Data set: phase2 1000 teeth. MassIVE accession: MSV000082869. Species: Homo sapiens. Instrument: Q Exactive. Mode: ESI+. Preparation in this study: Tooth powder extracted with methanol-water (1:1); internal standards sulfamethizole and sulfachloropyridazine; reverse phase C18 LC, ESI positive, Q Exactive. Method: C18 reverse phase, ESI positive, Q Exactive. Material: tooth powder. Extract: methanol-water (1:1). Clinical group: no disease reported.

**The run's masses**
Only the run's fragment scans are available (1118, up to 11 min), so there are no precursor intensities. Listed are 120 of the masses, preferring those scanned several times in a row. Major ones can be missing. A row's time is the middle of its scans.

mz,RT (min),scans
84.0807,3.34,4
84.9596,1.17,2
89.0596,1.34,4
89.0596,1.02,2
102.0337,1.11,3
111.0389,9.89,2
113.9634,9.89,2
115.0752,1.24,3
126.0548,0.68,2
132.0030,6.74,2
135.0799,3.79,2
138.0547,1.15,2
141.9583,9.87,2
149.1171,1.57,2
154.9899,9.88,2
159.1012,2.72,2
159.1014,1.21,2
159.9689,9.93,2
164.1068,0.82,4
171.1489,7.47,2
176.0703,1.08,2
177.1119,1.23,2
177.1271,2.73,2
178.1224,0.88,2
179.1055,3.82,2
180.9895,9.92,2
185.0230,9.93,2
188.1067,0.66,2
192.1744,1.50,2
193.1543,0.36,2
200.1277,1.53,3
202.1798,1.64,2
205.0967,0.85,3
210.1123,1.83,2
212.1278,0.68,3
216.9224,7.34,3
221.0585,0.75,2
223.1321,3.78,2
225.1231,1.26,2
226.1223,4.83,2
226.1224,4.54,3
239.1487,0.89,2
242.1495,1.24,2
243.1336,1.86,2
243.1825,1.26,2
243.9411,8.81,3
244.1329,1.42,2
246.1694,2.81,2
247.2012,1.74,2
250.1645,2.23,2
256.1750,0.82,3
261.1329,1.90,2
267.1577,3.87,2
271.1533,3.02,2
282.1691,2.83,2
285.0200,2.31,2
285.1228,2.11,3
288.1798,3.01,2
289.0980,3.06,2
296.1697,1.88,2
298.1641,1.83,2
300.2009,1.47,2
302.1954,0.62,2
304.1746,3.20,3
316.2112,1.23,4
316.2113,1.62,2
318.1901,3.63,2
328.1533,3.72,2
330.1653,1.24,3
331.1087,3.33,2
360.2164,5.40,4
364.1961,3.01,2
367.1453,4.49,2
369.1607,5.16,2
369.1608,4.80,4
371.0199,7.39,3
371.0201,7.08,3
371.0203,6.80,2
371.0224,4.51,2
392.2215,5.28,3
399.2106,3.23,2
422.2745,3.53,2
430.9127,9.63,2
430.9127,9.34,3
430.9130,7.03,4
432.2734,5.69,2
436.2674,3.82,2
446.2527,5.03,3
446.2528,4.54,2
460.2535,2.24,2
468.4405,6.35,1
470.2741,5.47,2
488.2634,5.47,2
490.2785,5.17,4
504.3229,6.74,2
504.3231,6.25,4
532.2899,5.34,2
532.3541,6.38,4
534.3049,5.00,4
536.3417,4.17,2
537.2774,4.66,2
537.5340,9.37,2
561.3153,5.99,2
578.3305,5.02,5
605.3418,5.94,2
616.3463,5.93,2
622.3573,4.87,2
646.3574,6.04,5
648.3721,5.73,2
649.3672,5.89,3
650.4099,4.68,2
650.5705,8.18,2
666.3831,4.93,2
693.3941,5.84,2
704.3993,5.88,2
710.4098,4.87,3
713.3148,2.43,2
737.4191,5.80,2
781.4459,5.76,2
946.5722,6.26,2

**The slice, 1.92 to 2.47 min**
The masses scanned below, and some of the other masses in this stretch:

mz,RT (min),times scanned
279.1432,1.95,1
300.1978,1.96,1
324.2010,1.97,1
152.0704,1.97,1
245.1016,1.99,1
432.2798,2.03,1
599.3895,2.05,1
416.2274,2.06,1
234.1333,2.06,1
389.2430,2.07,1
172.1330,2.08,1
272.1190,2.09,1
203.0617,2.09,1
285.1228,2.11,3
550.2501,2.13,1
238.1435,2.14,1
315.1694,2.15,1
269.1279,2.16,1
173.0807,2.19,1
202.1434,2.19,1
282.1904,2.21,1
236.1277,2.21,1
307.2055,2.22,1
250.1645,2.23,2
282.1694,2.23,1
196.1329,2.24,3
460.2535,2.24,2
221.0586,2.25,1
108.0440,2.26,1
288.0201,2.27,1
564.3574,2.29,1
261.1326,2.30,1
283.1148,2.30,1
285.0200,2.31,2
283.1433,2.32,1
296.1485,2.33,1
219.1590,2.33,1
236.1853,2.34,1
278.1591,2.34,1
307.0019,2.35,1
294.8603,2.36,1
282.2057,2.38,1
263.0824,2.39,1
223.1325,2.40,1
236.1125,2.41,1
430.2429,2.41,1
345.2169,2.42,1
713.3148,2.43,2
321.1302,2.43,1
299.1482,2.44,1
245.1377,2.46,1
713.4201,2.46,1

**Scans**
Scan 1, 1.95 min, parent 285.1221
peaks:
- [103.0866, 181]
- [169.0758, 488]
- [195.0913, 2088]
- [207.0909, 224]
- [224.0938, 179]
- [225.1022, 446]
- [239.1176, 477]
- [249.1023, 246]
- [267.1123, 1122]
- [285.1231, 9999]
Likely formula C16H16N2O3 ([M+H]+, ion C16H17N2O3+).
Annotated peaks: m/z 103.0866 C4H11N2O+ | m/z 169.0758 C11H9N2+ | m/z 195.0913 C13H11N2+ (loss of C3H6O3) | m/z 207.0909 C14H11N2+ (loss of C2H6O3) | m/z 225.1022 C14H13N2O+ (loss of C2H4O2) | m/z 239.1176 C15H15N2O+ (loss of CH2O2) | m/z 249.1023 C16H13N2O+ (loss of 2 H2O) | m/z 267.1123 C16H15N2O2+ (loss of H2O) | m/z 285.1231 C16H17N2O3+ (precursor)

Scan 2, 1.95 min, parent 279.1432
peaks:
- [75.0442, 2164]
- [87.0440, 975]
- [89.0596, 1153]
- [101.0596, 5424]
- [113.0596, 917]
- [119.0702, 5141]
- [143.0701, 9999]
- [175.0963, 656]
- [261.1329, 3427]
Likely formula C12H22O7 ([M+H]+, ion C12H23O7+).
Annotated peaks: m/z 75.0442 C3H7O2+ | m/z 87.0440 C4H7O2+ | m/z 89.0596 C4H9O2+ | m/z 101.0596 C5H9O2+ | m/z 113.0596 C6H9O2+ | m/z 119.0702 C5H11O3+ | m/z 143.0701 C7H11O3+ | m/z 175.0963 C8H15O4+ | m/z 261.1329 C12H21O6+ (loss of H2O)

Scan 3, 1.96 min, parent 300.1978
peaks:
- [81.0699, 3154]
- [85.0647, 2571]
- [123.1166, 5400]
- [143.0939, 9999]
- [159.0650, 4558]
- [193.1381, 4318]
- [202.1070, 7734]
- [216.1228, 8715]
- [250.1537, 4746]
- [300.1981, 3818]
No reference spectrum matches. No confident formula. By mass alone: 123.1166 C9H15+, 85.0647 C5H9O+, 81.0699 C6H9+.

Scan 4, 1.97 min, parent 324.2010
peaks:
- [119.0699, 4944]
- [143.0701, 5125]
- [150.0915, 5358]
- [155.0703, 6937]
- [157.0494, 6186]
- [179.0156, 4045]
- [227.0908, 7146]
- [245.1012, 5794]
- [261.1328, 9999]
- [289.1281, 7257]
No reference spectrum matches. No confident formula. By mass alone: 150.0915 C9H12NO+, 119.0699 C5H11O3+.

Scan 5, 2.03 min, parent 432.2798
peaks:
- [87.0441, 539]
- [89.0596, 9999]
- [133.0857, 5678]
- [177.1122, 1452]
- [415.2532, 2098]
Likely Nonaethylene glycol, OCCOCCOCCOCCOCCOCCOCCOCCOCCO (C18H38O10, [M+NH4]+).
Annotated peaks: m/z 87.0441 C4H7O2+ | m/z 89.0596 C4H9O2+ | m/z 133.0857 C6H13O3+ | m/z 177.1122 C8H17O4+ | m/z 415.2532 C18H39O10+ (loss of NH3)
Ranked candidates for C18H38O10 [M+NH4]+: Nonaethylene glycol, OCCOCCOCCOCCOCCOCCOCCOCCOCCO: 0.88 | other: 0.12

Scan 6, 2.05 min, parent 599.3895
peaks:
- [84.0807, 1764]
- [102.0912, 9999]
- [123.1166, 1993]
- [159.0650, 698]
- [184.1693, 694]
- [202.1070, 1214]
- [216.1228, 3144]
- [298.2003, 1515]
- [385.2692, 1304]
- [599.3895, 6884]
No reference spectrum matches. Formula candidates: C31H55N2O9+, score 0.58. If C31H55N2O9+: fragment formulas: 385.2692 C20H37N2O5+, 298.2003 C16H28NO4+, 216.1228 C10H18NO4+, 202.1070 C9H16NO4+, 184.1693 C11H22NO+, 159.0650 C7H11O4+, 123.1166 C9H15+, 102.0912 C5H12NO+, 84.0807 C5H10N+.

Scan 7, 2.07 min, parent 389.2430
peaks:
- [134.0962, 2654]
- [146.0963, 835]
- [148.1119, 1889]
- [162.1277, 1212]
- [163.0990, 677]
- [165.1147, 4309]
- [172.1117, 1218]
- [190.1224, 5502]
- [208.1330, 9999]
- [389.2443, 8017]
Likely formula C22H32N2O4 ([M+H]+, ion C22H33N2O4+).
Annotated peaks: m/z 134.0962 C9H12N+ | m/z 146.0963 C10H12N+ | m/z 148.1119 C10H14N+ | m/z 162.1277 C11H16N+ | m/z 165.1147 C10H15NO+• | m/z 172.1117 C12H14N+ | m/z 190.1224 C12H16NO+ | m/z 208.1330 C12H18NO2+ | m/z 389.2443 C22H33N2O4+ (precursor)

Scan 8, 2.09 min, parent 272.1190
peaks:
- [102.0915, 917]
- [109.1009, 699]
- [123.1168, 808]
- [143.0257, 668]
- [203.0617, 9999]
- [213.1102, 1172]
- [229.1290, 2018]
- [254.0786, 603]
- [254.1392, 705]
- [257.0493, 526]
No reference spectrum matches. No confident formula.

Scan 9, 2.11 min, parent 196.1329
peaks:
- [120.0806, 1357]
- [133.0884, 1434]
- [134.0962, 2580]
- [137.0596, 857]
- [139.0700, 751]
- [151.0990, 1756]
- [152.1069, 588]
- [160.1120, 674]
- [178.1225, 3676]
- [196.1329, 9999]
2,2'-[(4-Methylphenyl)imino]diethanol, C11H17NO2, [M+H]+, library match (level 2). SMILES Cc1ccc(N(CCO)CCO)cc1.
Annotated peaks: m/z 120.0806 C8H10N+ (loss of C3H8O2) | m/z 134.0962 C9H12N+ (loss of C2H6O2) | m/z 151.0990 C9H13NO+• | m/z 152.1069 C9H14NO+ (loss of C2H4O) | m/z 160.1120 C11H14N+ (loss of 2 H2O) | m/z 178.1225 C11H16NO+ (loss of H2O) | m/z 196.1329 C11H18NO2+ (precursor)

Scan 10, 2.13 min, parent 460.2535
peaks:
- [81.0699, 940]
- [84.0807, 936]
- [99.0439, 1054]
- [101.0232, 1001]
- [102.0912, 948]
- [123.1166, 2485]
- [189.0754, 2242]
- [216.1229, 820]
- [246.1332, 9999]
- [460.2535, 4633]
Best ion formula, uncertain: C22H38NO9+.
Annotated peaks: m/z 81.0699 C6H9+ | m/z 84.0807 C5H10N+ | m/z 99.0439 C5H7O2+ | m/z 101.0232 C4H5O3+ | m/z 102.0912 C5H12NO+ | m/z 123.1166 C9H15+ | m/z 189.0754 C8H13O5+ | m/z 216.1229 C10H18NO4+ | m/z 246.1332 C11H20NO5+ | m/z 460.2535 C22H38NO9+ (precursor)

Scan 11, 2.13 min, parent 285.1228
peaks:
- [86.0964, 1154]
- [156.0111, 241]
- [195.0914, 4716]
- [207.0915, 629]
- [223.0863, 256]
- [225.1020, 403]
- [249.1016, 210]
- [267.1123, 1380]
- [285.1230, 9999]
Likely formula C16H16N2O3 ([M+H]+, ion C16H17N2O3+).
Annotated peaks: m/z 195.0914 C13H11N2+ (loss of C3H6O3) | m/z 207.0915 C14H11N2+ (loss of C2H6O3) | m/z 223.0863 C14H11N2O+ (loss of C2H6O2) | m/z 225.1020 C14H13N2O+ (loss of C2H4O2) | m/z 249.1016 C16H13N2O+ (loss of 2 H2O) | m/z 267.1123 C16H15N2O2+ (loss of H2O) | m/z 285.1230 C16H17N2O3+ (precursor)
Ranked candidates for C16H16N2O3 [M+H]+: 5-(9H-pyrido[3,4-b]indol-1-yl)pent-4-ene-1,2,3-triol, OCC(O)C(O)C=Cc1nccc2c1[nH]c1ccccc12: 0.34 | 4-benzo[g]quinoxalin-3-ylbutane-1,2,3-triol, OCC(O)C(O)Cc1cnc2cc3ccccc3cc2n1: 0.20 | other: 0.46

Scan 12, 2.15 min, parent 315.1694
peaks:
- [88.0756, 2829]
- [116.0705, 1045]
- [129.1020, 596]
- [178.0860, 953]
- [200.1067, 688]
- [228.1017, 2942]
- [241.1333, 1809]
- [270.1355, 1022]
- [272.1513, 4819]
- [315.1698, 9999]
Composition C18H23N2O3+; not identified further.
Annotated peaks: m/z 88.0756 C4H10NO+ | m/z 116.0705 C5H10NO2+ | m/z 129.1020 C6H13N2O+ | m/z 178.0860 C10H12NO2+ | m/z 200.1067 C13H14NO+ | m/z 228.1017 C14H14NO2+ (loss of C4H9NO) | m/z 241.1333 C15H17N2O+ (loss of C3H6O2) | m/z 270.1355 C16H18N2O2+• | m/z 272.1513 C16H20N2O2+• | m/z 315.1698 C18H23N2O3+ (precursor)

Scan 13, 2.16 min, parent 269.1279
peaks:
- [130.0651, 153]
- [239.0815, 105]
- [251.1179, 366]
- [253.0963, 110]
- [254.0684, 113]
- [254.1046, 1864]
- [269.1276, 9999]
Likely formula C16H16N2O2 ([M+H]+, ion C16H17N2O2+).
Annotated peaks: m/z 130.0651 C9H8N+ | m/z 239.0815 C14H11N2O2+ (loss of C2H6) | m/z 251.1179 C16H15N2O+ (loss of H2O) | m/z 253.0963 C15H13N2O2+ (loss of CH4) | m/z 254.1046 C15H14N2O2+• | m/z 269.1276 C16H17N2O2+ (precursor)
Ranked candidates for C16H16N2O2 [M+H]+: C=C1C=C(C)c2cc3c(C)cc(O)nc3c(O)c2N1C: 0.20 | 1,1,4,4-tetramethylphenazine-2,3-dione, CC1(C)C(=O)C(=O)C(C)(C)c2nc3ccccc3nc21: 0.03 | CCC(=O)c1cc2c(cc1OC)[nH]c1c(C)nccc12: 0.03 | other: 0.74

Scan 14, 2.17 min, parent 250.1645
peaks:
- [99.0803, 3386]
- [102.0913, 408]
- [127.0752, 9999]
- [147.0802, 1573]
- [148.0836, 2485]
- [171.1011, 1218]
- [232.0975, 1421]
Likely formula C11H20O5 ([M+NH4]+, ion C11H24NO5+).
Annotated peaks: m/z 99.0803 C6H11O+ | m/z 127.0752 C7H11O2+ | m/z 147.0802 C10H11O+ | m/z 171.1011 C9H15O3+
Ranked candidates for C11H20O5 [M+NH4]+: 2-(2-hydroxyethoxy)ethyl 6-oxoheptanoate, CC(=O)CCCCC(=O)OCCOCCO: 0.35 | other: 0.65

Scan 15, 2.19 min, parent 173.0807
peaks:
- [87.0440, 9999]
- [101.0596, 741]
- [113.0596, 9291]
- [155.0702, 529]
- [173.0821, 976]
Composition C8H13O4+; not identified further.
Annotated peaks: m/z 87.0440 C4H7O2+ (loss of C4H6O2) | m/z 101.0596 C5H9O2+ (loss of C3H4O2) | m/z 113.0596 C6H9O2+ (loss of C2H4O2) | m/z 155.0702 C8H11O3+ (loss of H2O) | m/z 173.0821 C8H13O4+ (precursor)

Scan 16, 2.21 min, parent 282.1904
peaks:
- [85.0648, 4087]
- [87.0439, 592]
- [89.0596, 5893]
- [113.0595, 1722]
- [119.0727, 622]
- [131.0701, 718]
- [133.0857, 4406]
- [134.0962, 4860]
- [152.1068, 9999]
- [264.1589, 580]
Best ion formula, uncertain: C12H28NO6+. This scan alone may not settle the call.
Annotated peaks: m/z 85.0648 C5H9O+ | m/z 87.0439 C4H7O2+ | m/z 89.0596 C4H9O2+ | m/z 113.0595 C6H9O2+ | m/z 131.0701 C6H11O3+ | m/z 133.0857 C6H13O3+ | m/z 152.1068 C9H14NO+

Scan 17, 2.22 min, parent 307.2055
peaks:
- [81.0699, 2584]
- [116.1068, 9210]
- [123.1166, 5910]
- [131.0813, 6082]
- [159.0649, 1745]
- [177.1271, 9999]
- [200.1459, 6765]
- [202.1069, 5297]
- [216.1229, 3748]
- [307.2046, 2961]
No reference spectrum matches. No confident formula. By mass alone: 131.0813 C5H11N2O2+, 123.1166 C9H15+, 116.1068 C6H14NO+, 81.0699 C6H9+.

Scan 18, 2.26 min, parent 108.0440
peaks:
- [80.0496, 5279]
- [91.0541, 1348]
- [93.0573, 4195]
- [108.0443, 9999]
Composition C6H6NO+; not identified further. This scan alone may not settle the call.

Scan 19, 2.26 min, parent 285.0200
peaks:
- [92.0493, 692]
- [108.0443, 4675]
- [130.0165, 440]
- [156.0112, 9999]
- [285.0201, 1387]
C10H9ClN4O2S, seen as [M+H]+. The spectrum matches Sulfachloropyridazine, Nc1ccc(S(=O)(=O)Nc2ccc(Cl)nn2)cc1 (MSI level 2).
Annotated peaks: m/z 92.0493 C6H6N+ | m/z 108.0443 C6H6NO+ | m/z 130.0165 C4H5ClN3+ | m/z 156.0112 C6H6NO2S+ | m/z 285.0201 C10H10ClN4O2S+ (precursor)

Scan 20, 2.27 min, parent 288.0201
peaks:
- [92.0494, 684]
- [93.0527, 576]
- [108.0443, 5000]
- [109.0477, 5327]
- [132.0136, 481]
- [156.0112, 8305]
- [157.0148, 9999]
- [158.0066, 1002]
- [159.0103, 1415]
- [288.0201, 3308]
Tentatively Cc1onc(NS(=O)(=O)c2ccc(N)cc2)c1Cl (C10H10ClN3O3S, [M+H]+).
Annotated peaks: m/z 92.0494 C6H6N+ | m/z 108.0443 C6H6NO+ | m/z 156.0112 C6H6NO2S+ | m/z 159.0103 C6H7O3S+ | m/z 288.0201 C10H11ClN3O3S+ (precursor)
Ranked candidates for C10H10ClN3O3S [M+H]+: Cc1onc(NS(=O)(=O)c2ccc(N)cc2)c1Cl: 0.65 | other: 0.35

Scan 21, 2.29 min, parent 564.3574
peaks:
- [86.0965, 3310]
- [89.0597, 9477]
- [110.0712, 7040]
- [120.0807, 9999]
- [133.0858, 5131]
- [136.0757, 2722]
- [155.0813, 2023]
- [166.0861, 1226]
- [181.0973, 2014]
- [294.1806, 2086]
Composition C24H54NO13+; not identified further. Class: Organooxygen compounds. This scan alone may not settle the call.
Annotated peaks: m/z 89.0597 C4H9O2+ | m/z 133.0858 C6H13O3+ | m/z 166.0861 C9H12NO2+

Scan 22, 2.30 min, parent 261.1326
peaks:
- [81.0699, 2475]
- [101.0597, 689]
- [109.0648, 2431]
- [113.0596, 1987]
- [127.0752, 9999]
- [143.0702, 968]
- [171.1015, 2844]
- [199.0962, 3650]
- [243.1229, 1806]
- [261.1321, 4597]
Composition C12H21O6+; not identified further.
Annotated peaks: m/z 81.0699 C6H9+ | m/z 101.0597 C5H9O2+ | m/z 109.0648 C7H9O+ | m/z 113.0596 C6H9O2+ | m/z 127.0752 C7H11O2+ | m/z 143.0702 C7H11O3+ | m/z 171.1015 C9H15O3+ (loss of C3H6O3) | m/z 199.0962 C10H15O4+ (loss of C2H6O2) | m/z 243.1229 C12H19O5+ (loss of H2O) | m/z 261.1321 C12H21O6+ (precursor)

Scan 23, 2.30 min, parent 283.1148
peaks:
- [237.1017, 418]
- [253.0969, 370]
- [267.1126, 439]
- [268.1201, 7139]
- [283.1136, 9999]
Composition C12H20NaO6+; not identified further. This ion alone may not settle the call.

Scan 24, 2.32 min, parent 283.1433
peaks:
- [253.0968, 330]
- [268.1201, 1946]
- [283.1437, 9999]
Likely formula C17H18N2O2 ([M+H]+, ion C17H19N2O2+).
Annotated peaks: m/z 253.0968 C15H13N2O2+ (loss of C2H6) | m/z 268.1201 C16H16N2O2+• | m/z 283.1437 C17H19N2O2+ (precursor)

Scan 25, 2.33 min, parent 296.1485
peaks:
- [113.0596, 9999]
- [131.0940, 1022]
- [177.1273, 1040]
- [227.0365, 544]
Best ion formula, uncertain: C15H22NO5+.
Annotated peaks: m/z 113.0596 C6H9O2+ | m/z 177.1273 C12H17O+

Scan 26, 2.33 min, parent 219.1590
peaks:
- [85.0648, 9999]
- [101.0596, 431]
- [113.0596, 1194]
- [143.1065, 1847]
Likely formula C11H22O4 ([M+H]+, ion C11H23O4+).
Annotated peaks: m/z 85.0648 C5H9O+ | m/z 101.0596 C5H9O2+ | m/z 113.0596 C6H9O2+ | m/z 143.1065 C8H15O2+ (loss of C3H8O2)

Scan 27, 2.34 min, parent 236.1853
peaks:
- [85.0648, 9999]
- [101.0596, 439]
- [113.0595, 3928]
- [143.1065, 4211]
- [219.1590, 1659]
Elutes with scan 26, and the two masses fit one molecule, C11H22O4, as [M+H]+ there and [M+NH4]+ here. The ion is then C11H26NO4+.
Annotated peaks: m/z 85.0648 C5H9O+ | m/z 101.0596 C5H9O2+ | m/z 113.0595 C6H9O2+ | m/z 143.1065 C8H15O2+ | m/z 219.1590 C11H23O4+ (loss of NH3)

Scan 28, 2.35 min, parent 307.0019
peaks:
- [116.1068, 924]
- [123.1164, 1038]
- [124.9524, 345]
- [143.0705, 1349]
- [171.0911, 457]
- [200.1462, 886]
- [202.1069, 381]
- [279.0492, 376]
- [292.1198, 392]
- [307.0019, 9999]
Appears at about the same time as scan 19, and the two masses fit one molecule, C10H9ClN4O2S, as [M+H]+ there and [M+Na]+ here. The ion is then C10H9ClN4NaO2S+.

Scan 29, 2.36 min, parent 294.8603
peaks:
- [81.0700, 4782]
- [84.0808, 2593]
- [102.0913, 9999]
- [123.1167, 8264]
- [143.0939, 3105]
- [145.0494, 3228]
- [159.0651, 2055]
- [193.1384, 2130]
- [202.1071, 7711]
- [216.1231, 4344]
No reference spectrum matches. No confident formula. By mass alone: 84.0808 C5H10N+, 81.0700 C6H9+. Often a marker: 84.0808 (lysine or pipecolate immonium); isomers are possible.

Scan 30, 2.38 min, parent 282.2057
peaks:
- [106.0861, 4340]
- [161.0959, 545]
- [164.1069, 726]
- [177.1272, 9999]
Likely formula C16H27NO3 ([M+H]+, ion C16H28NO3+).
Annotated peaks: m/z 106.0861 C4H12NO2+ | m/z 164.1069 C10H14NO+ | m/z 177.1272 C12H17O+

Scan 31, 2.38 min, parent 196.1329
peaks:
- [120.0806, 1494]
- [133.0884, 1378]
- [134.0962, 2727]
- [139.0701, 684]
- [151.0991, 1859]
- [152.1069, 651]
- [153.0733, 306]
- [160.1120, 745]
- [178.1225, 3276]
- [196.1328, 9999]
Putatively 2,2'-[(4-Methylphenyl)imino]diethanol (C11H17NO2, [M+H]+): Cc1ccc(N(CCO)CCO)cc1.
Annotated peaks: m/z 120.0806 C8H10N+ (loss of C3H8O2) | m/z 134.0962 C9H12N+ (loss of C2H6O2) | m/z 151.0991 C9H13NO+• | m/z 152.1069 C9H14NO+ (loss of C2H4O) | m/z 160.1120 C11H14N+ (loss of 2 H2O) | m/z 178.1225 C11H16NO+ (loss of H2O) | m/z 196.1328 C11H18NO2+ (precursor)

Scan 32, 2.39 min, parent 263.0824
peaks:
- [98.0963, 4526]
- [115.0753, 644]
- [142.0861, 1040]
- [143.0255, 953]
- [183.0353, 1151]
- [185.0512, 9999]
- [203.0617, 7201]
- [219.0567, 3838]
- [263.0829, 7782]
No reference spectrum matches. No confident formula. Neutral losses: C2H4O2 to 203.0617. By mass alone: 142.0861 C7H12NO2+, 98.0963 C6H12N+.

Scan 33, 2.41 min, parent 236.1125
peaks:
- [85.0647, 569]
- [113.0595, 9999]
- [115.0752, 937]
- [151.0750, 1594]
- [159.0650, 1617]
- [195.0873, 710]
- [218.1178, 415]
Likely formula C9H14O6 ([M+NH4]+, ion C9H18NO6+).
Annotated peaks: m/z 85.0647 C5H9O+ | m/z 113.0595 C6H9O2+ | m/z 115.0752 C6H11O2+ | m/z 159.0650 C7H11O4+ (loss of C2H7NO2)
Ranked candidates for C9H14O6 [M+NH4]+: triacetin, CC(=O)OCC(COC(C)=O)OC(C)=O: 0.16 | other: 0.84

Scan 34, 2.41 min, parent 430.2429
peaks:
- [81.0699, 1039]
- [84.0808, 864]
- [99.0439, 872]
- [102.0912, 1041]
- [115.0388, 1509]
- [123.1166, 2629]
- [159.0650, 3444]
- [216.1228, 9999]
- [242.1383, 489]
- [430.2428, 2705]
Composition C21H36NO8+; not identified further. Class: Carboxylic acids and derivatives.
Annotated peaks: m/z 81.0699 C6H9+ | m/z 84.0808 C5H10N+ | m/z 99.0439 C5H7O2+ | m/z 102.0912 C5H12NO+ | m/z 115.0388 C5H7O3+ | m/z 123.1166 C9H15+ | m/z 159.0650 C7H11O4+ | m/z 216.1228 C10H18NO4+ | m/z 242.1383 C12H20NO4+ | m/z 430.2428 C21H36NO8+ (precursor)

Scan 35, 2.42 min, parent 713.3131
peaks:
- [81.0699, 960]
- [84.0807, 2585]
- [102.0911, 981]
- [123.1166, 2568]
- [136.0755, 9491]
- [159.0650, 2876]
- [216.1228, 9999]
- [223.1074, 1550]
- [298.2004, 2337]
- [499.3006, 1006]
Likely formula C34H44N6O11 ([M+H]+, ion C34H45N6O11+).
Annotated peaks: m/z 81.0699 C6H9+ | m/z 84.0807 C5H10N+ | m/z 102.0911 C5H12NO+ | m/z 123.1166 C9H15+ | m/z 136.0755 C8H10NO+ | m/z 159.0650 C7H11O4+ | m/z 216.1228 C10H18NO4+ | m/z 223.1074 C11H15N2O3+ | m/z 298.2004 C16H28NO4+
Ranked candidates for C34H44N6O11 [M+H]+: CC(C)CC(NC(=O)C1CCC(=O)N1)C(=O)NC(CO)C(=O)NC(Cc1ccc(O)cc1)C(=O)NCC(=O)NC(Cc1ccc(O)cc1)C(=O)O (in silico): 0.14 | CCC(C)C(NC(=O)C1CCC(=O)N1)C(=O)NC(CO)C(=O)NC(Cc1ccc(O)cc1)C(=O)NCC(=O)NC(Cc1ccc(O)cc1)C(=O)O (in silico): 0.04 | other: 0.82

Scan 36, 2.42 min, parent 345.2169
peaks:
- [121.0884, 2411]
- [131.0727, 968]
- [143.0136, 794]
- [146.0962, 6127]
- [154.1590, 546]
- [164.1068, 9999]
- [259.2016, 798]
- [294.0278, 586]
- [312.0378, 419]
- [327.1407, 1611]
Best ion formula, uncertain: C20H29N2O3+.
Annotated peaks: m/z 121.0884 C8H11N+• | m/z 146.0962 C10H12N+ | m/z 154.1590 C10H20N+ | m/z 164.1068 C10H14NO+

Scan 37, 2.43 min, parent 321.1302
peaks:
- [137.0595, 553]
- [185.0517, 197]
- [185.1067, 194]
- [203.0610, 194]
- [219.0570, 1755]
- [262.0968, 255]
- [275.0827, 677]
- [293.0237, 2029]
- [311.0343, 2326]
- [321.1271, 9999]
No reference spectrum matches. No confident formula.

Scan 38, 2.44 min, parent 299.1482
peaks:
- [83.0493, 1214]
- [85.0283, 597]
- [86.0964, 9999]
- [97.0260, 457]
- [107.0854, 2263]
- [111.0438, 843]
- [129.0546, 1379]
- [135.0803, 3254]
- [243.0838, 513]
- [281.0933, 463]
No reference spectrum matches. No confident formula. By mass alone: 135.0803 C9H11O+, 129.0546 C6H9O3+, 111.0438 C6H7O2+, 107.0854 C8H11+, 86.0964 C5H12N+, 85.0283 C4H5O2+, 83.0493 C5H7O+. Often a marker: 86.0964 (leucine or isoleucine immonium); isomers are possible.

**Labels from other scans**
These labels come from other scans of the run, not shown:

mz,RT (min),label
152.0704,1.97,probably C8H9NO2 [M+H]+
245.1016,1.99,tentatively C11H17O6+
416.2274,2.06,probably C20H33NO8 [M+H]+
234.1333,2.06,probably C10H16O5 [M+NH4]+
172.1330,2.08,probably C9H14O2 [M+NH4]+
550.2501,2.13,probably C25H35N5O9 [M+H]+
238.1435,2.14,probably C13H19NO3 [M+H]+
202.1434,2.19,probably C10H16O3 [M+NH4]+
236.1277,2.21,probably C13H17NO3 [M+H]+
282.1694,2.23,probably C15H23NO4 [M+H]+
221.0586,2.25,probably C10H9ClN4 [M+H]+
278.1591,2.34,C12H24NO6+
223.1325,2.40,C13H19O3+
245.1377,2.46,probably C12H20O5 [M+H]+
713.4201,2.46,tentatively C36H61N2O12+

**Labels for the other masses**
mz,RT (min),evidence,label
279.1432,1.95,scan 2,probably C12H22O7 [M+H]+
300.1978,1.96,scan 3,unknown
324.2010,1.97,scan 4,unknown
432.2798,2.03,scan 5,"likely Nonaethylene glycol, C18H38O10 [M+NH4]+, usually a lab contaminant"
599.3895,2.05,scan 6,unknown
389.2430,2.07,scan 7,probably C22H32N2O4 [M+H]+
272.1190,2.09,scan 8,unknown
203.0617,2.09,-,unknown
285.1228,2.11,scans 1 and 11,probably C16H16N2O3 [M+H]+
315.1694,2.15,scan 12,C18H23N2O3+
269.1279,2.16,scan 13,probably C16H16N2O2 [M+H]+
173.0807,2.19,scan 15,C8H13O4+
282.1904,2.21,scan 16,tentatively C12H28NO6+
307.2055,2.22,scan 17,unknown
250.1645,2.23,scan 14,probably C11H20O5 [M+NH4]+
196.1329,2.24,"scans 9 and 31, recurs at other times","putatively 2,2'-[(4-Methylphenyl)imino]diethanol, C11H17NO2 [M+H]+, usually a lab contaminant (perhaps background, or a peak's tail)"
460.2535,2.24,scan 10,tentatively C22H38NO9+
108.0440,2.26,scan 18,probably C6H6NO+
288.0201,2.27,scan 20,"tentatively Cc1onc(NS(=O)(=O)c2ccc(N)cc2)c1Cl, C10H10ClN3O3S [M+H]+, often an added standard"
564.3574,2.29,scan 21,probably C24H54NO13+
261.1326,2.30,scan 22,C12H21O6+
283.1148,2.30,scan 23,probably C12H20NaO6+
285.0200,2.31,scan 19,"putatively Sulfachloropyridazine, C10H9ClN4O2S [M+H]+, often an added standard"
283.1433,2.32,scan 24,probably C17H18N2O2 [M+H]+
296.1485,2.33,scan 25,tentatively C15H22NO5+
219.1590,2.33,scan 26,probably C11H22O4 [M+H]+
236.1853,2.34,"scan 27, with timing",probably [M+NH4]+ of the molecule that gives 219.1590 (C11H22O4)
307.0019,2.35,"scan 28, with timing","probably [M+Na]+ of the molecule that gives 285.0200 (putatively Sulfachloropyridazine), often an added standard"
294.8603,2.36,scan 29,unknown
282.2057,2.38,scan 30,probably C16H27NO3 [M+H]+
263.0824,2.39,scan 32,unknown
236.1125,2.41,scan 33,probably C9H14O6 [M+NH4]+
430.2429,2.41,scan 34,C21H36NO8+
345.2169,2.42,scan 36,tentatively C20H29N2O3+
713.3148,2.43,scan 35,probably C34H44N6O11 [M+H]+
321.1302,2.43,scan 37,unknown
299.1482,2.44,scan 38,unknown

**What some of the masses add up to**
- At 2.31 min, 2 masses probably come from one molecule, putatively Sulfachloropyridazine (C10H9ClN4O2S), often an added standard: 285.0200 [M+H]+ and 307.0019 [M+Na]+.
- At 2.33 min, 2 masses probably come from one molecule, C11H22O4: 219.1590 [M+H]+ and 236.1853 [M+NH4]+.